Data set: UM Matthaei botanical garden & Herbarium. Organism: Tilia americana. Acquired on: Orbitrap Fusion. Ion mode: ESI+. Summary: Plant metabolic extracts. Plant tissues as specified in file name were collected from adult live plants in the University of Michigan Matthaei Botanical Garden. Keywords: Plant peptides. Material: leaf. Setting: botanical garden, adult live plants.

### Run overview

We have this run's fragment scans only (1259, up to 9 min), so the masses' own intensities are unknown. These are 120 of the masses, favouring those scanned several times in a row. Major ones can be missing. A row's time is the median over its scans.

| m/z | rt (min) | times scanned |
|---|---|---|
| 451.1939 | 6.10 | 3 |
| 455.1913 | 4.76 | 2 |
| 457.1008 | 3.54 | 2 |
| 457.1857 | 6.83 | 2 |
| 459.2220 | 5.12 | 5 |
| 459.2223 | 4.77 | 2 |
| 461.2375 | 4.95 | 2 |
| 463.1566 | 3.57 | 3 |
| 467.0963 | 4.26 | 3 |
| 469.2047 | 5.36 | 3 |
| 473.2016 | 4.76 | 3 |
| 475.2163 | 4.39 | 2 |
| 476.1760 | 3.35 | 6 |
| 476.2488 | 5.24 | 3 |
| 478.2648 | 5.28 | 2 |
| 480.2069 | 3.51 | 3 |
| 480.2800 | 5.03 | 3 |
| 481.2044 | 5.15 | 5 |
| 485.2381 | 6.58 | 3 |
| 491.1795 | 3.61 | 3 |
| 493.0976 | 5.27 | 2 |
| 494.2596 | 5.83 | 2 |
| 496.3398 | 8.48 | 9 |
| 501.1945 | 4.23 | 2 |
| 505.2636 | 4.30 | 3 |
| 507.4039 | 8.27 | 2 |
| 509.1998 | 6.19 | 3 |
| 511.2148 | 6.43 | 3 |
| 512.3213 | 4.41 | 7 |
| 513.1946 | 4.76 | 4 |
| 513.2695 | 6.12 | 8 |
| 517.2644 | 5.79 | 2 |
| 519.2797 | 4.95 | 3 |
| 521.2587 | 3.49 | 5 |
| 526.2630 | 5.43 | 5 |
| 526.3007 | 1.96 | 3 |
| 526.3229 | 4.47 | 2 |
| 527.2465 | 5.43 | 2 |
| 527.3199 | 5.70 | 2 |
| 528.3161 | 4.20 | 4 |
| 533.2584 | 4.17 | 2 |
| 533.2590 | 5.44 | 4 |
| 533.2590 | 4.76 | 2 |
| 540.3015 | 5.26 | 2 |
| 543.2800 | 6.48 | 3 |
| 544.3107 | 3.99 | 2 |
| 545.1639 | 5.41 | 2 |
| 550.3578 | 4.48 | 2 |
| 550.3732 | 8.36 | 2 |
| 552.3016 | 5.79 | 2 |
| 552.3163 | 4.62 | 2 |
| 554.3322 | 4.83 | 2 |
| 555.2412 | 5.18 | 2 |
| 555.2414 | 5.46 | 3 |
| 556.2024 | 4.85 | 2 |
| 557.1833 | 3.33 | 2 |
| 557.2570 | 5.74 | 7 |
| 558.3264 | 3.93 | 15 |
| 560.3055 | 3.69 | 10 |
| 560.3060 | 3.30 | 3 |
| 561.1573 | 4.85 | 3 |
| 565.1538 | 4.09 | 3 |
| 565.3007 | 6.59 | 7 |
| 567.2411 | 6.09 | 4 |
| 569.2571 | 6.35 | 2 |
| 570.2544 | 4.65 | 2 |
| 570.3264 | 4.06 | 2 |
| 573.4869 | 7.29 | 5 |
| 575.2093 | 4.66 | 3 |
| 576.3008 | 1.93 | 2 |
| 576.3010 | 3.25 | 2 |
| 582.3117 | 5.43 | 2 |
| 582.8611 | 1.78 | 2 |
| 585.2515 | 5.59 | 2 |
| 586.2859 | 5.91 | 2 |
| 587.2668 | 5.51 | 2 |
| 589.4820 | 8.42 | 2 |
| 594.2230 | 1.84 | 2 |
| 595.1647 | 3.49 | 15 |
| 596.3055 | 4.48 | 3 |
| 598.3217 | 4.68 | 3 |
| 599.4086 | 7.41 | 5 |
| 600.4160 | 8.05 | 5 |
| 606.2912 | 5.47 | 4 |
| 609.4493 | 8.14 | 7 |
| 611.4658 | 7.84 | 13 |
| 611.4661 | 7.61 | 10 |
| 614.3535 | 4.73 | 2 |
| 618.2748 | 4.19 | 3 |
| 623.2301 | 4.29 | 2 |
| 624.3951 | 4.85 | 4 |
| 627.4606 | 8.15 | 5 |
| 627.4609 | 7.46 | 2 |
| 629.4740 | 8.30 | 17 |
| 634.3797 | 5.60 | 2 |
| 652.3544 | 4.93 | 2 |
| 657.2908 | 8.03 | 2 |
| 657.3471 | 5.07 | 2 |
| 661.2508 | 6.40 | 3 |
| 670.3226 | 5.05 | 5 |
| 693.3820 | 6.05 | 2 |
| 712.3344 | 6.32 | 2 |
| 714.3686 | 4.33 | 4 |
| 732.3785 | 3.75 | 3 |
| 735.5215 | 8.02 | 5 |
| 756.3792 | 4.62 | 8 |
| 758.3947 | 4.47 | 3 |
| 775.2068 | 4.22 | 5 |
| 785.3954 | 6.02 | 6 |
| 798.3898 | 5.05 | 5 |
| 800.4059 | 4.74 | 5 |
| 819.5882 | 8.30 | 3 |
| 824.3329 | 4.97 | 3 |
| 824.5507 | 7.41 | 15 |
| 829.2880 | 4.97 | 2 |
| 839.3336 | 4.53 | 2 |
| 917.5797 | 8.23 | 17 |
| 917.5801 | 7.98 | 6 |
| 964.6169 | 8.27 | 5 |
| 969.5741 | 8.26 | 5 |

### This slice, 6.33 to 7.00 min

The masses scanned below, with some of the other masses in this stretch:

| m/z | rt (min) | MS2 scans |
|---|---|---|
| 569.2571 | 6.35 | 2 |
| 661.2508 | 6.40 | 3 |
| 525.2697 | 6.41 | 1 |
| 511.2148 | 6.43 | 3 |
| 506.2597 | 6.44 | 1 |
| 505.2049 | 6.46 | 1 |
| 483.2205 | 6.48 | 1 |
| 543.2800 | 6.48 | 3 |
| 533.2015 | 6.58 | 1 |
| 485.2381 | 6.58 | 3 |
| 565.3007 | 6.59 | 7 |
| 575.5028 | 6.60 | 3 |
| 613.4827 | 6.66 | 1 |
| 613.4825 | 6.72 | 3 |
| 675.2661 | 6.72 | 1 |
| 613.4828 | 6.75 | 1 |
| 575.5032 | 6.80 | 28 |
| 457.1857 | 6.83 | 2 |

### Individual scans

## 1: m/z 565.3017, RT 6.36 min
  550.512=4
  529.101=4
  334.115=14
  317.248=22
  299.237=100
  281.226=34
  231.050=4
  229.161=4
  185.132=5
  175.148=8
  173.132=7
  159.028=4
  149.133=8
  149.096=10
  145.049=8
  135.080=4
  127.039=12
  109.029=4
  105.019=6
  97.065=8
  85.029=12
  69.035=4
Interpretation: C30H45O10+; most likely C30H44O10 as [M+H]+. No structure assigned. (p = 0.95). Class: Steroids and steroid derivatives.
Annotated peaks:
85.029 C4H5O2+
97.065 C6H9O+
105.019 C3H5O4+
127.039 C6H7O3+
135.080 C9H11O+
145.049 C6H9O4+
149.096 C10H13O+
149.133 C11H17+
159.028 C6H7O5+
173.132 C13H17+
175.148 C13H19+
185.132 C14H17+
281.226 C21H29+
299.237 C21H31O+
317.248 C21H33O2+

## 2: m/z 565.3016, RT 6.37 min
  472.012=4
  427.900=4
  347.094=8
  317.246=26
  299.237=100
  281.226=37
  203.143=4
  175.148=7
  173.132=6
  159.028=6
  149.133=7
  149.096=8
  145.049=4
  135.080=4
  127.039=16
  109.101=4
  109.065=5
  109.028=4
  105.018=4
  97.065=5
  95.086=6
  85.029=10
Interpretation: C30H45O10+; most likely C30H44O10 as [M+H]+. No structure assigned. (p = 0.96). Class: Steroids and steroid derivatives.
Annotated peaks:
85.029 C4H5O2+
95.086 C7H11+
97.065 C6H9O+
109.065 C7H9O+
127.039 C6H7O3+
135.080 C9H11O+
149.096 C10H13O+
149.133 C11H17+
159.028 C6H7O5+
173.132 C13H17+
175.148 C13H19+
203.143 C14H19O+
281.226 C21H29+
299.237 C21H31O+
317.246 C21H33O2+

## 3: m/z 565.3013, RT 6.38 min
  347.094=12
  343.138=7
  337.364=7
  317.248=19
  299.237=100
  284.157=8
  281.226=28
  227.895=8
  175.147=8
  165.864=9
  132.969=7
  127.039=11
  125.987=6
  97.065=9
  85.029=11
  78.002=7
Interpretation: C30H45O10+; most likely C30H44O10 as [M+H]+. No structure assigned. (p = 0.91). Class: Steroids and steroid derivatives.
Annotated peaks:
85.029 C4H5O2+
97.065 C6H9O+
127.039 C6H7O3+
175.147 C13H19+
281.226 C21H29+
299.237 C21H31O+
317.248 C21H33O2+
343.138 C16H23O8+

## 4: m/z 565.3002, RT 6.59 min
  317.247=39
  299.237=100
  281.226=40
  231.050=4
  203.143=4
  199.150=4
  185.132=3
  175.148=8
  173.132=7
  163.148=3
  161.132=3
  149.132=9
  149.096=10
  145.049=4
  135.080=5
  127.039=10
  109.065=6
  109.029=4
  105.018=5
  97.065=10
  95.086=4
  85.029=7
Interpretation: C30H45O10+; most likely C30H44O10 as [M+H]+. No structure assigned. (p = 0.95). Class: Steroids and steroid derivatives.
Annotated peaks:
85.029 C4H5O2+
97.065 C6H9O+
105.018 C3H5O4+
109.029 C6H5O2+
109.065 C7H9O+
127.039 C6H7O3+
135.080 C9H11O+
149.096 C10H13O+
149.132 C11H17+
173.132 C13H17+
175.148 C13H19+
281.226 C21H29+
299.237 C21H31O+
317.247 C21H33O2+

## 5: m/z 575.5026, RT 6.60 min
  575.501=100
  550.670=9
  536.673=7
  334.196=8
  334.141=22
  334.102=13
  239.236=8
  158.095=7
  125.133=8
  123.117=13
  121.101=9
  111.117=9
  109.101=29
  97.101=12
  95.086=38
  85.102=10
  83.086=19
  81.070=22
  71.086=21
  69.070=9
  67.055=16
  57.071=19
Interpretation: Best ion formula, uncertain: C37H67O4+.
Annotated peaks:
57.071 C4H9+
67.055 C5H7+
69.070 C5H9+
71.086 C5H11+
81.070 C6H9+
83.086 C6H11+
85.102 C6H13+
95.086 C7H11+
97.101 C7H13+
109.101 C8H13+
111.117 C8H15+
121.101 C9H13+
123.117 C9H15+
125.133 C9H17+
575.501 C37H67O4+ precursor

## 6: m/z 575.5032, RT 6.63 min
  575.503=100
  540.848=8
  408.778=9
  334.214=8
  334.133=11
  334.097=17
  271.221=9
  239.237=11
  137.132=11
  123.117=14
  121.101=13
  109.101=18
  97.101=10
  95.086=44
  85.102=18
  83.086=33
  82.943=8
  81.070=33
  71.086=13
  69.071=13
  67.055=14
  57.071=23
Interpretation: C37H67O4+; most likely C37H68O5 as [M+H-H2O]+. No structure assigned. (p = 0.79).
Annotated peaks:
57.071 C4H9+
67.055 C5H7+
69.071 C5H9+
71.086 C5H11+
81.070 C6H9+
83.086 C6H11+
85.102 C6H13+
95.086 C7H11+
97.101 C7H13+
109.101 C8H13+
121.101 C9H13+
123.117 C9H15+
137.132 C10H17+
239.237 C16H31O+
575.503 C37H67O4+ precursor

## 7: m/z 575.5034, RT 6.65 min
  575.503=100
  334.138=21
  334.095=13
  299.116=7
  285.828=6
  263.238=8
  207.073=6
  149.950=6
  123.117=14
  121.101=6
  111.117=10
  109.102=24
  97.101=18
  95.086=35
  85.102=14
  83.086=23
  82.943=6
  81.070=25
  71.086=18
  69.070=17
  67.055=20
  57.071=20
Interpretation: C37H67O4+; most likely C37H68O5 as [M+H-H2O]+. No structure assigned. (p = 0.72).
Annotated peaks:
57.071 C4H9+
67.055 C5H7+
69.070 C5H9+
71.086 C5H11+
81.070 C6H9+
83.086 C6H11+
85.102 C6H13+
95.086 C7H11+
97.101 C7H13+
109.102 C8H13+
111.117 C8H15+
121.101 C9H13+
123.117 C9H15+
263.238 C18H31O+
575.503 C37H67O4+ precursor

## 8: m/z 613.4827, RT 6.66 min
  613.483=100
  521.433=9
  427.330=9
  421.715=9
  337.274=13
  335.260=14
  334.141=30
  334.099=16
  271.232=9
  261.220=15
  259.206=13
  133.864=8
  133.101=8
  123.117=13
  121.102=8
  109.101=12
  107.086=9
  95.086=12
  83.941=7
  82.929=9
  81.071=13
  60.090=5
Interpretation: Best ion formula, uncertain: C39H65O5+. (p = 0.77).
Annotated peaks:
81.071 C6H9+
95.086 C7H11+
107.086 C8H11+
109.101 C8H13+
121.102 C9H13+
123.117 C9H15+
133.101 C10H13+
259.206 C18H27O+
261.220 C18H29O+
337.274 C21H37O3+
521.433 C36H57O2+
613.483 C39H65O5+ precursor

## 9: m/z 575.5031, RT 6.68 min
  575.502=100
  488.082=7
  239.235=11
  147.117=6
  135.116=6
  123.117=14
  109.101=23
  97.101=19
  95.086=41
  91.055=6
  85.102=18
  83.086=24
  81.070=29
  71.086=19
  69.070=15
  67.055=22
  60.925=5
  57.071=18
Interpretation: C37H67O4+; most likely C37H68O5 as [M+H-H2O]+. No structure assigned. (p = 0.74).
Annotated peaks:
57.071 C4H9+
67.055 C5H7+
69.070 C5H9+
71.086 C5H11+
81.070 C6H9+
83.086 C6H11+
85.102 C6H13+
91.055 C7H7+
95.086 C7H11+
97.101 C7H13+
109.101 C8H13+
123.117 C9H15+
135.116 C10H15+
147.117 C11H15+
575.502 C37H67O4+ precursor

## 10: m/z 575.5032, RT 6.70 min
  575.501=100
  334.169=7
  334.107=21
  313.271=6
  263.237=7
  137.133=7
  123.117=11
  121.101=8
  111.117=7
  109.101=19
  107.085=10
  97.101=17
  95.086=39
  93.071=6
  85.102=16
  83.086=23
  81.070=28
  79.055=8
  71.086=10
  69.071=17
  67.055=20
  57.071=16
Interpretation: C37H67O4+; most likely C37H68O5 as [M+H-H2O]+. No structure assigned. (p = 0.83). Class: Glycerolipids.
Annotated peaks:
57.071 C4H9+
67.055 C5H7+
69.071 C5H9+
71.086 C5H11+
79.055 C6H7+
81.070 C6H9+
83.086 C6H11+
85.102 C6H13+
93.071 C7H9+
95.086 C7H11+
97.101 C7H13+
107.085 C8H11+
109.101 C8H13+
111.117 C8H15+
121.101 C9H13+
123.117 C9H15+
137.133 C10H17+
263.237 C18H31O+
575.501 C37H67O4+ precursor

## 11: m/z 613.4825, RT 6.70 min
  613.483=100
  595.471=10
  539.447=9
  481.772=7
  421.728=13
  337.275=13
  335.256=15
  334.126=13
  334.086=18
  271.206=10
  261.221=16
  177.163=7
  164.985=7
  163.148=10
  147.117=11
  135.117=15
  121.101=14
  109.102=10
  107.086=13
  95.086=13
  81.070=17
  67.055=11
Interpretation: Best ion formula, uncertain: C39H65O5+. (p = 0.82).
Annotated peaks:
67.055 C5H7+
81.070 C6H9+
95.086 C7H11+
107.086 C8H11+
109.102 C8H13+
121.101 C9H13+
135.117 C10H15+
147.117 C11H15+
163.148 C12H19+
177.163 C13H21+
261.221 C18H29O+
271.206 C19H27O+
337.275 C21H37O3+
539.447 C36H59O3+
595.471 C39H63O4+
613.483 C39H65O5+ precursor

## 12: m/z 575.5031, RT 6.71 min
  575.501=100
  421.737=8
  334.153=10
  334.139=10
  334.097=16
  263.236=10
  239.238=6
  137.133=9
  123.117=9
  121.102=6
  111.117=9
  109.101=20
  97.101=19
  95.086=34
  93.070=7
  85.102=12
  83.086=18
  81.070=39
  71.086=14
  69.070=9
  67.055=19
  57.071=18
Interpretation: C37H67O4+; most likely C37H68O5 as [M+H-H2O]+. No structure assigned. (p = 0.73).
Annotated peaks:
57.071 C4H9+
67.055 C5H7+
69.070 C5H9+
71.086 C5H11+
81.070 C6H9+
83.086 C6H11+
85.102 C6H13+
93.070 C7H9+
95.086 C7H11+
97.101 C7H13+
109.101 C8H13+
111.117 C8H15+
121.102 C9H13+
123.117 C9H15+
137.133 C10H17+
263.236 C18H31O+
575.501 C37H67O4+ precursor

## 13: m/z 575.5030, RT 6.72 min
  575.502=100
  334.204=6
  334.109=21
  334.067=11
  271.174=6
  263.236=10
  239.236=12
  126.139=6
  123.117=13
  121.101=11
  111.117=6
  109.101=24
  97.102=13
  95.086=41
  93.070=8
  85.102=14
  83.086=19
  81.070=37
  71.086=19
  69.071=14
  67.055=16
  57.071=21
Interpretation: C37H67O4+; most likely C37H68O5 as [M+H-H2O]+. No structure assigned. (p = 0.73).
Annotated peaks:
57.071 C4H9+
67.055 C5H7+
69.071 C5H9+
71.086 C5H11+
81.070 C6H9+
83.086 C6H11+
85.102 C6H13+
93.070 C7H9+
95.086 C7H11+
97.102 C7H13+
109.101 C8H13+
111.117 C8H15+
121.101 C9H13+
123.117 C9H15+
239.236 C16H31O+
263.236 C18H31O+
575.502 C37H67O4+ precursor

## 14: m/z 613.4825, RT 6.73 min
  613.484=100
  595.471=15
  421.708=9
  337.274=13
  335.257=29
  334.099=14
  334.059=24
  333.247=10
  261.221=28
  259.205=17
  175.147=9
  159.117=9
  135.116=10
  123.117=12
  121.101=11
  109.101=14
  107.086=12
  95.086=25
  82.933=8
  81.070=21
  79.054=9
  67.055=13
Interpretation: C39H65O5+; most likely C39H64O5 as [M+H]+. No structure assigned. (p = 0.90). Class: Glycerolipids.
Annotated peaks:
67.055 C5H7+
79.054 C6H7+
81.070 C6H9+
95.086 C7H11+
107.086 C8H11+
109.101 C8H13+
121.101 C9H13+
123.117 C9H15+
135.116 C10H15+
159.117 C12H15+
175.147 C13H19+
259.205 C18H27O+
261.221 C18H29O+
335.257 C21H35O3+
337.274 C21H37O3+
595.471 C39H63O4+
613.484 C39H65O5+ precursor

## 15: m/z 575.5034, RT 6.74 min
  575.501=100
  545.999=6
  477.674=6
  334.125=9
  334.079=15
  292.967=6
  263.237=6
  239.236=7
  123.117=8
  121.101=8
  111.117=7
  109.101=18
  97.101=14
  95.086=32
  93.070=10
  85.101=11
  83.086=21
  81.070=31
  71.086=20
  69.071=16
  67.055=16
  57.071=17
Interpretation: C37H67O4+; most likely C37H68O5 as [M+H-H2O]+. No structure assigned. (p = 0.78).
Annotated peaks:
57.071 C4H9+
67.055 C5H7+
69.071 C5H9+
71.086 C5H11+
81.070 C6H9+
83.086 C6H11+
85.101 C6H13+
93.070 C7H9+
95.086 C7H11+
97.101 C7H13+
109.101 C8H13+
111.117 C8H15+
121.101 C9H13+
123.117 C9H15+
239.236 C16H31O+
263.237 C18H31O+
575.501 C37H67O4+ precursor

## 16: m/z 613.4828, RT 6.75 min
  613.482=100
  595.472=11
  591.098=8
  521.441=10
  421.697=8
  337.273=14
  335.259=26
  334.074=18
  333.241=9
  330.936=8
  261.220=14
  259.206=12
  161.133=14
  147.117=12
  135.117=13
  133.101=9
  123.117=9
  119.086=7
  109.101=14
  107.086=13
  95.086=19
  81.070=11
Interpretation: Best ion formula, uncertain: C39H65O5+.
Annotated peaks:
81.070 C6H9+
95.086 C7H11+
107.086 C8H11+
109.101 C8H13+
119.086 C9H11+
123.117 C9H15+
133.101 C10H13+
135.117 C10H15+
147.117 C11H15+
161.133 C12H17+
259.206 C18H27O+
261.220 C18H29O+
333.241 C21H33O3+
335.259 C21H35O3+
337.273 C21H37O3+
595.472 C39H63O4+
613.482 C39H65O5+ precursor

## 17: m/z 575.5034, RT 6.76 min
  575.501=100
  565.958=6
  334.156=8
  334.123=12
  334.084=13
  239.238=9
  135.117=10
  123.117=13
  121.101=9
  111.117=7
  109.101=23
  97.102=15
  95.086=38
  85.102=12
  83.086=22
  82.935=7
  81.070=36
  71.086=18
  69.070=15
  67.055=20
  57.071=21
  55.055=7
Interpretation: C37H67O4+; most likely C37H68O5 as [M+H-H2O]+. No structure assigned. (p = 0.73).
Annotated peaks:
55.055 C4H7+
57.071 C4H9+
67.055 C5H7+
69.070 C5H9+
71.086 C5H11+
81.070 C6H9+
83.086 C6H11+
85.102 C6H13+
95.086 C7H11+
97.102 C7H13+
109.101 C8H13+
111.117 C8H15+
121.101 C9H13+
123.117 C9H15+
135.117 C10H15+
239.238 C16H31O+
575.501 C37H67O4+ precursor

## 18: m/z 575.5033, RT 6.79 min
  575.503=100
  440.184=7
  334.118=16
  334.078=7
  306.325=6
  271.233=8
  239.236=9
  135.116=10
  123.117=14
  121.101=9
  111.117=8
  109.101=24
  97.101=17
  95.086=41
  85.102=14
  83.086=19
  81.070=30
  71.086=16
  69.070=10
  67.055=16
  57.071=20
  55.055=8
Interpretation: C37H67O4+; most likely C37H68O5 as [M+H-H2O]+. No structure assigned. (p = 0.80).
Annotated peaks:
55.055 C4H7+
57.071 C4H9+
67.055 C5H7+
69.070 C5H9+
71.086 C5H11+
81.070 C6H9+
83.086 C6H11+
85.102 C6H13+
95.086 C7H11+
97.101 C7H13+
109.101 C8H13+
111.117 C8H15+
121.101 C9H13+
123.117 C9H15+
135.116 C10H15+
239.236 C16H31O+
575.503 C37H67O4+ precursor

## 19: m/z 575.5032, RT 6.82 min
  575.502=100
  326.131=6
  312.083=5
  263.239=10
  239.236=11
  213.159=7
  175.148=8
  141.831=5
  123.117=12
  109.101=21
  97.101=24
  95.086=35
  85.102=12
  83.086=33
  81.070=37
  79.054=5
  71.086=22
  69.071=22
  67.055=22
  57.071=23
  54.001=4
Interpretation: C37H67O4+; most likely C37H68O5 as [M+H-H2O]+. No structure assigned. (p = 0.73).
Annotated peaks:
57.071 C4H9+
67.055 C5H7+
69.071 C5H9+
71.086 C5H11+
79.054 C6H7+
81.070 C6H9+
83.086 C6H11+
85.102 C6H13+
95.086 C7H11+
97.101 C7H13+
109.101 C8H13+
123.117 C9H15+
175.148 C13H19+
239.236 C16H31O+
575.502 C37H67O4+ precursor

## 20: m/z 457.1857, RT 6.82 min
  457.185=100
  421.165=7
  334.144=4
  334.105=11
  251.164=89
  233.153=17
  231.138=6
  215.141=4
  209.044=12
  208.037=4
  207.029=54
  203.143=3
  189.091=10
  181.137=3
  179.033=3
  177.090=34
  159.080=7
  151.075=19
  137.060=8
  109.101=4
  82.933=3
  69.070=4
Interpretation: Level 4: C25H29O8+.
Annotated peaks:
109.101 C8H13+
137.060 C8H9O2+
151.075 C9H11O2+
159.080 C11H11O+
177.090 C11H13O2+
189.091 C12H13O2+
207.029 C10H7O5+
209.044 C10H9O5+
231.138 C15H19O2+
233.153 C15H21O2+
251.164 C15H23O3+
334.105 C17H18O7+•
421.165 C25H25O6+
457.185 C25H29O8+ precursor

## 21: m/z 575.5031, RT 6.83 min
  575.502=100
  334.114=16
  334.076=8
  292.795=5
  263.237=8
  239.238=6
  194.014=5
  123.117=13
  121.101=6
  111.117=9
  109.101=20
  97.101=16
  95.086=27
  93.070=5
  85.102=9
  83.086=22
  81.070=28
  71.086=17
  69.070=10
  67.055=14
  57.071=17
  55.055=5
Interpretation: C37H67O4+; most likely C37H68O5 as [M+H-H2O]+. No structure assigned. (p = 0.73).
Annotated peaks:
55.055 C4H7+
57.071 C4H9+
67.055 C5H7+
69.070 C5H9+
71.086 C5H11+
81.070 C6H9+
83.086 C6H11+
85.102 C6H13+
93.070 C7H9+
95.086 C7H11+
97.101 C7H13+
109.101 C8H13+
111.117 C8H15+
121.101 C9H13+
123.117 C9H15+
239.238 C16H31O+
263.237 C18H31O+
575.502 C37H67O4+ precursor

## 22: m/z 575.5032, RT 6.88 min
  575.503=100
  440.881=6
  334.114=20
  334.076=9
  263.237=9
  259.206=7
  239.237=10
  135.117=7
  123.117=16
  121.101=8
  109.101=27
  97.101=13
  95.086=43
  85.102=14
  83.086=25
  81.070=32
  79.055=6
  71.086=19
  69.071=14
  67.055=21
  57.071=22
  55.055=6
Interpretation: C37H67O4+; most likely C37H68O5 as [M+H-H2O]+. No structure assigned. (p = 0.74).
Annotated peaks:
55.055 C4H7+
57.071 C4H9+
67.055 C5H7+
69.071 C5H9+
71.086 C5H11+
79.055 C6H7+
81.070 C6H9+
83.086 C6H11+
85.102 C6H13+
95.086 C7H11+
97.101 C7H13+
109.101 C8H13+
121.101 C9H13+
123.117 C9H15+
135.117 C10H15+
239.237 C16H31O+
259.206 C18H27O+
263.237 C18H31O+
575.503 C37H67O4+ precursor

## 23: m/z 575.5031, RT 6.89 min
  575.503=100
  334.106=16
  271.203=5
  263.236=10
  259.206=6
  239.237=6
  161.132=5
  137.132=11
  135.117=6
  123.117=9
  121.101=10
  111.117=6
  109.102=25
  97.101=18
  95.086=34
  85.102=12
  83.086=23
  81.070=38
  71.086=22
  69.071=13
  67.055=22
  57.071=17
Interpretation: C37H67O4+; most likely C37H68O5 as [M+H-H2O]+. No structure assigned. (p = 0.73).
Annotated peaks:
57.071 C4H9+
67.055 C5H7+
69.071 C5H9+
71.086 C5H11+
81.070 C6H9+
83.086 C6H11+
85.102 C6H13+
95.086 C7H11+
97.101 C7H13+
109.102 C8H13+
111.117 C8H15+
121.101 C9H13+
123.117 C9H15+
135.117 C10H15+
137.132 C10H17+
161.132 C12H17+
239.237 C16H31O+
259.206 C18H27O+
263.236 C18H31O+
575.503 C37H67O4+ precursor

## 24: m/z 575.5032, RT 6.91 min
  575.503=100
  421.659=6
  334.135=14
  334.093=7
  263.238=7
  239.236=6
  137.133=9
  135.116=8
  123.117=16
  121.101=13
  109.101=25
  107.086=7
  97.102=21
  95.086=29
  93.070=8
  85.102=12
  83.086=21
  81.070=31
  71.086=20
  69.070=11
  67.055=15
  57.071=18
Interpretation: C37H67O4+; most likely C37H68O5 as [M+H-H2O]+. No structure assigned. (p = 0.74).
Annotated peaks:
57.071 C4H9+
67.055 C5H7+
69.070 C5H9+
71.086 C5H11+
81.070 C6H9+
83.086 C6H11+
85.102 C6H13+
93.070 C7H9+
95.086 C7H11+
97.102 C7H13+
107.086 C8H11+
109.101 C8H13+
121.101 C9H13+
123.117 C9H15+
135.116 C10H15+
137.133 C10H17+
263.238 C18H31O+
575.503 C37H67O4+ precursor

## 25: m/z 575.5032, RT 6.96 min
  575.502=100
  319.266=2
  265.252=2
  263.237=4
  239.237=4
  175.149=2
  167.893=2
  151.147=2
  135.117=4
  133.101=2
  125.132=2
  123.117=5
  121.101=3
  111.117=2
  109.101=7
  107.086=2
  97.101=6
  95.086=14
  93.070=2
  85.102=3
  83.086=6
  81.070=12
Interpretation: C37H67O4+; most likely C37H68O5 as [M+H-H2O]+. No structure assigned. (p = 0.89). Class: Glycerolipids.
Annotated peaks:
81.070 C6H9+
83.086 C6H11+
85.102 C6H13+
93.070 C7H9+
95.086 C7H11+
97.101 C7H13+
107.086 C8H11+
109.101 C8H13+
111.117 C8H15+
121.101 C9H13+
123.117 C9H15+
125.132 C9H17+
133.101 C10H13+
135.117 C10H15+
151.147 C11H19+
175.149 C13H19+
239.237 C16H31O+
263.237 C18H31O+
265.252 C18H33O+
575.502 C37H67O4+ precursor

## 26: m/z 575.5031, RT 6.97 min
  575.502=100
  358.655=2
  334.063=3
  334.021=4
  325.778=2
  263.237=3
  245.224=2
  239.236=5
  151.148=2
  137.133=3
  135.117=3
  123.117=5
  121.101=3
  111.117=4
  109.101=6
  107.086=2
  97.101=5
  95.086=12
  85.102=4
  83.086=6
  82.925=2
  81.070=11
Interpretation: C37H67O4+; most likely C37H68O5 as [M+H-H2O]+. No structure assigned. (p = 0.88). Class: Glycerolipids.
Annotated peaks:
81.070 C6H9+
83.086 C6H11+
85.102 C6H13+
95.086 C7H11+
97.101 C7H13+
107.086 C8H11+
109.101 C8H13+
111.117 C8H15+
121.101 C9H13+
123.117 C9H15+
135.117 C10H15+
137.133 C10H17+
151.148 C11H19+
239.236 C16H31O+
263.237 C18H31O+
575.502 C37H67O4+ precursor

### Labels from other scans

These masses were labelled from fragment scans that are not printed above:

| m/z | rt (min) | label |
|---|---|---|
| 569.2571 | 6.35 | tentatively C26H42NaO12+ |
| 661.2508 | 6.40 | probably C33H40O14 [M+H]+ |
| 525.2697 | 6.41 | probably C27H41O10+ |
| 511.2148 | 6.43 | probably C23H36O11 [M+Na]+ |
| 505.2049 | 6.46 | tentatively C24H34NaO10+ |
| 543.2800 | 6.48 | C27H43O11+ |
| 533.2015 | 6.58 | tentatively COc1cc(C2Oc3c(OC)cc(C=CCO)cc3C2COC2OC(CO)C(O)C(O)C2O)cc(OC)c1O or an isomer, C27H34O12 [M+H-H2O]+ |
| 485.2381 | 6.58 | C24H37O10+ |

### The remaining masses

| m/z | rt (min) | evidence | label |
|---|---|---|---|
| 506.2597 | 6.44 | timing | probably [M+NH4]+ of the molecule that gives 511.2148 (C23H36O11) |
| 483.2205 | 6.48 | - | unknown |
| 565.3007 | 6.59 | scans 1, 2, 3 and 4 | probably C30H44O10 [M+H]+ |
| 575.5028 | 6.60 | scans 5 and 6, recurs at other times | probably C37H68O5 [M+H-H2O]+ (perhaps background, or a peak's tail) |
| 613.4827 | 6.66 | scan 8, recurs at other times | tentatively C39H65O5+ (perhaps background, or a peak's tail) |
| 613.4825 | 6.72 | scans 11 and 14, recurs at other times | probably C39H64O5 [M+H]+ (perhaps background, or a peak's tail) |
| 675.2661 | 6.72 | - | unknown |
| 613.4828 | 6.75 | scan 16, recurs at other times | tentatively C39H65O5+ (perhaps background, or a peak's tail) |
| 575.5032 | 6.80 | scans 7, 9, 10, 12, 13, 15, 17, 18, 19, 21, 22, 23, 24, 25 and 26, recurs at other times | probably C37H68O5 [M+H-H2O]+ (perhaps background, or a peak's tail) |
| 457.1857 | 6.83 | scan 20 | C25H29O8+ |

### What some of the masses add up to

- At 6.43 min, 2 masses probably come from one molecule, C23H36O11: 511.2148 [M+Na]+ and 506.2597 [M+NH4]+.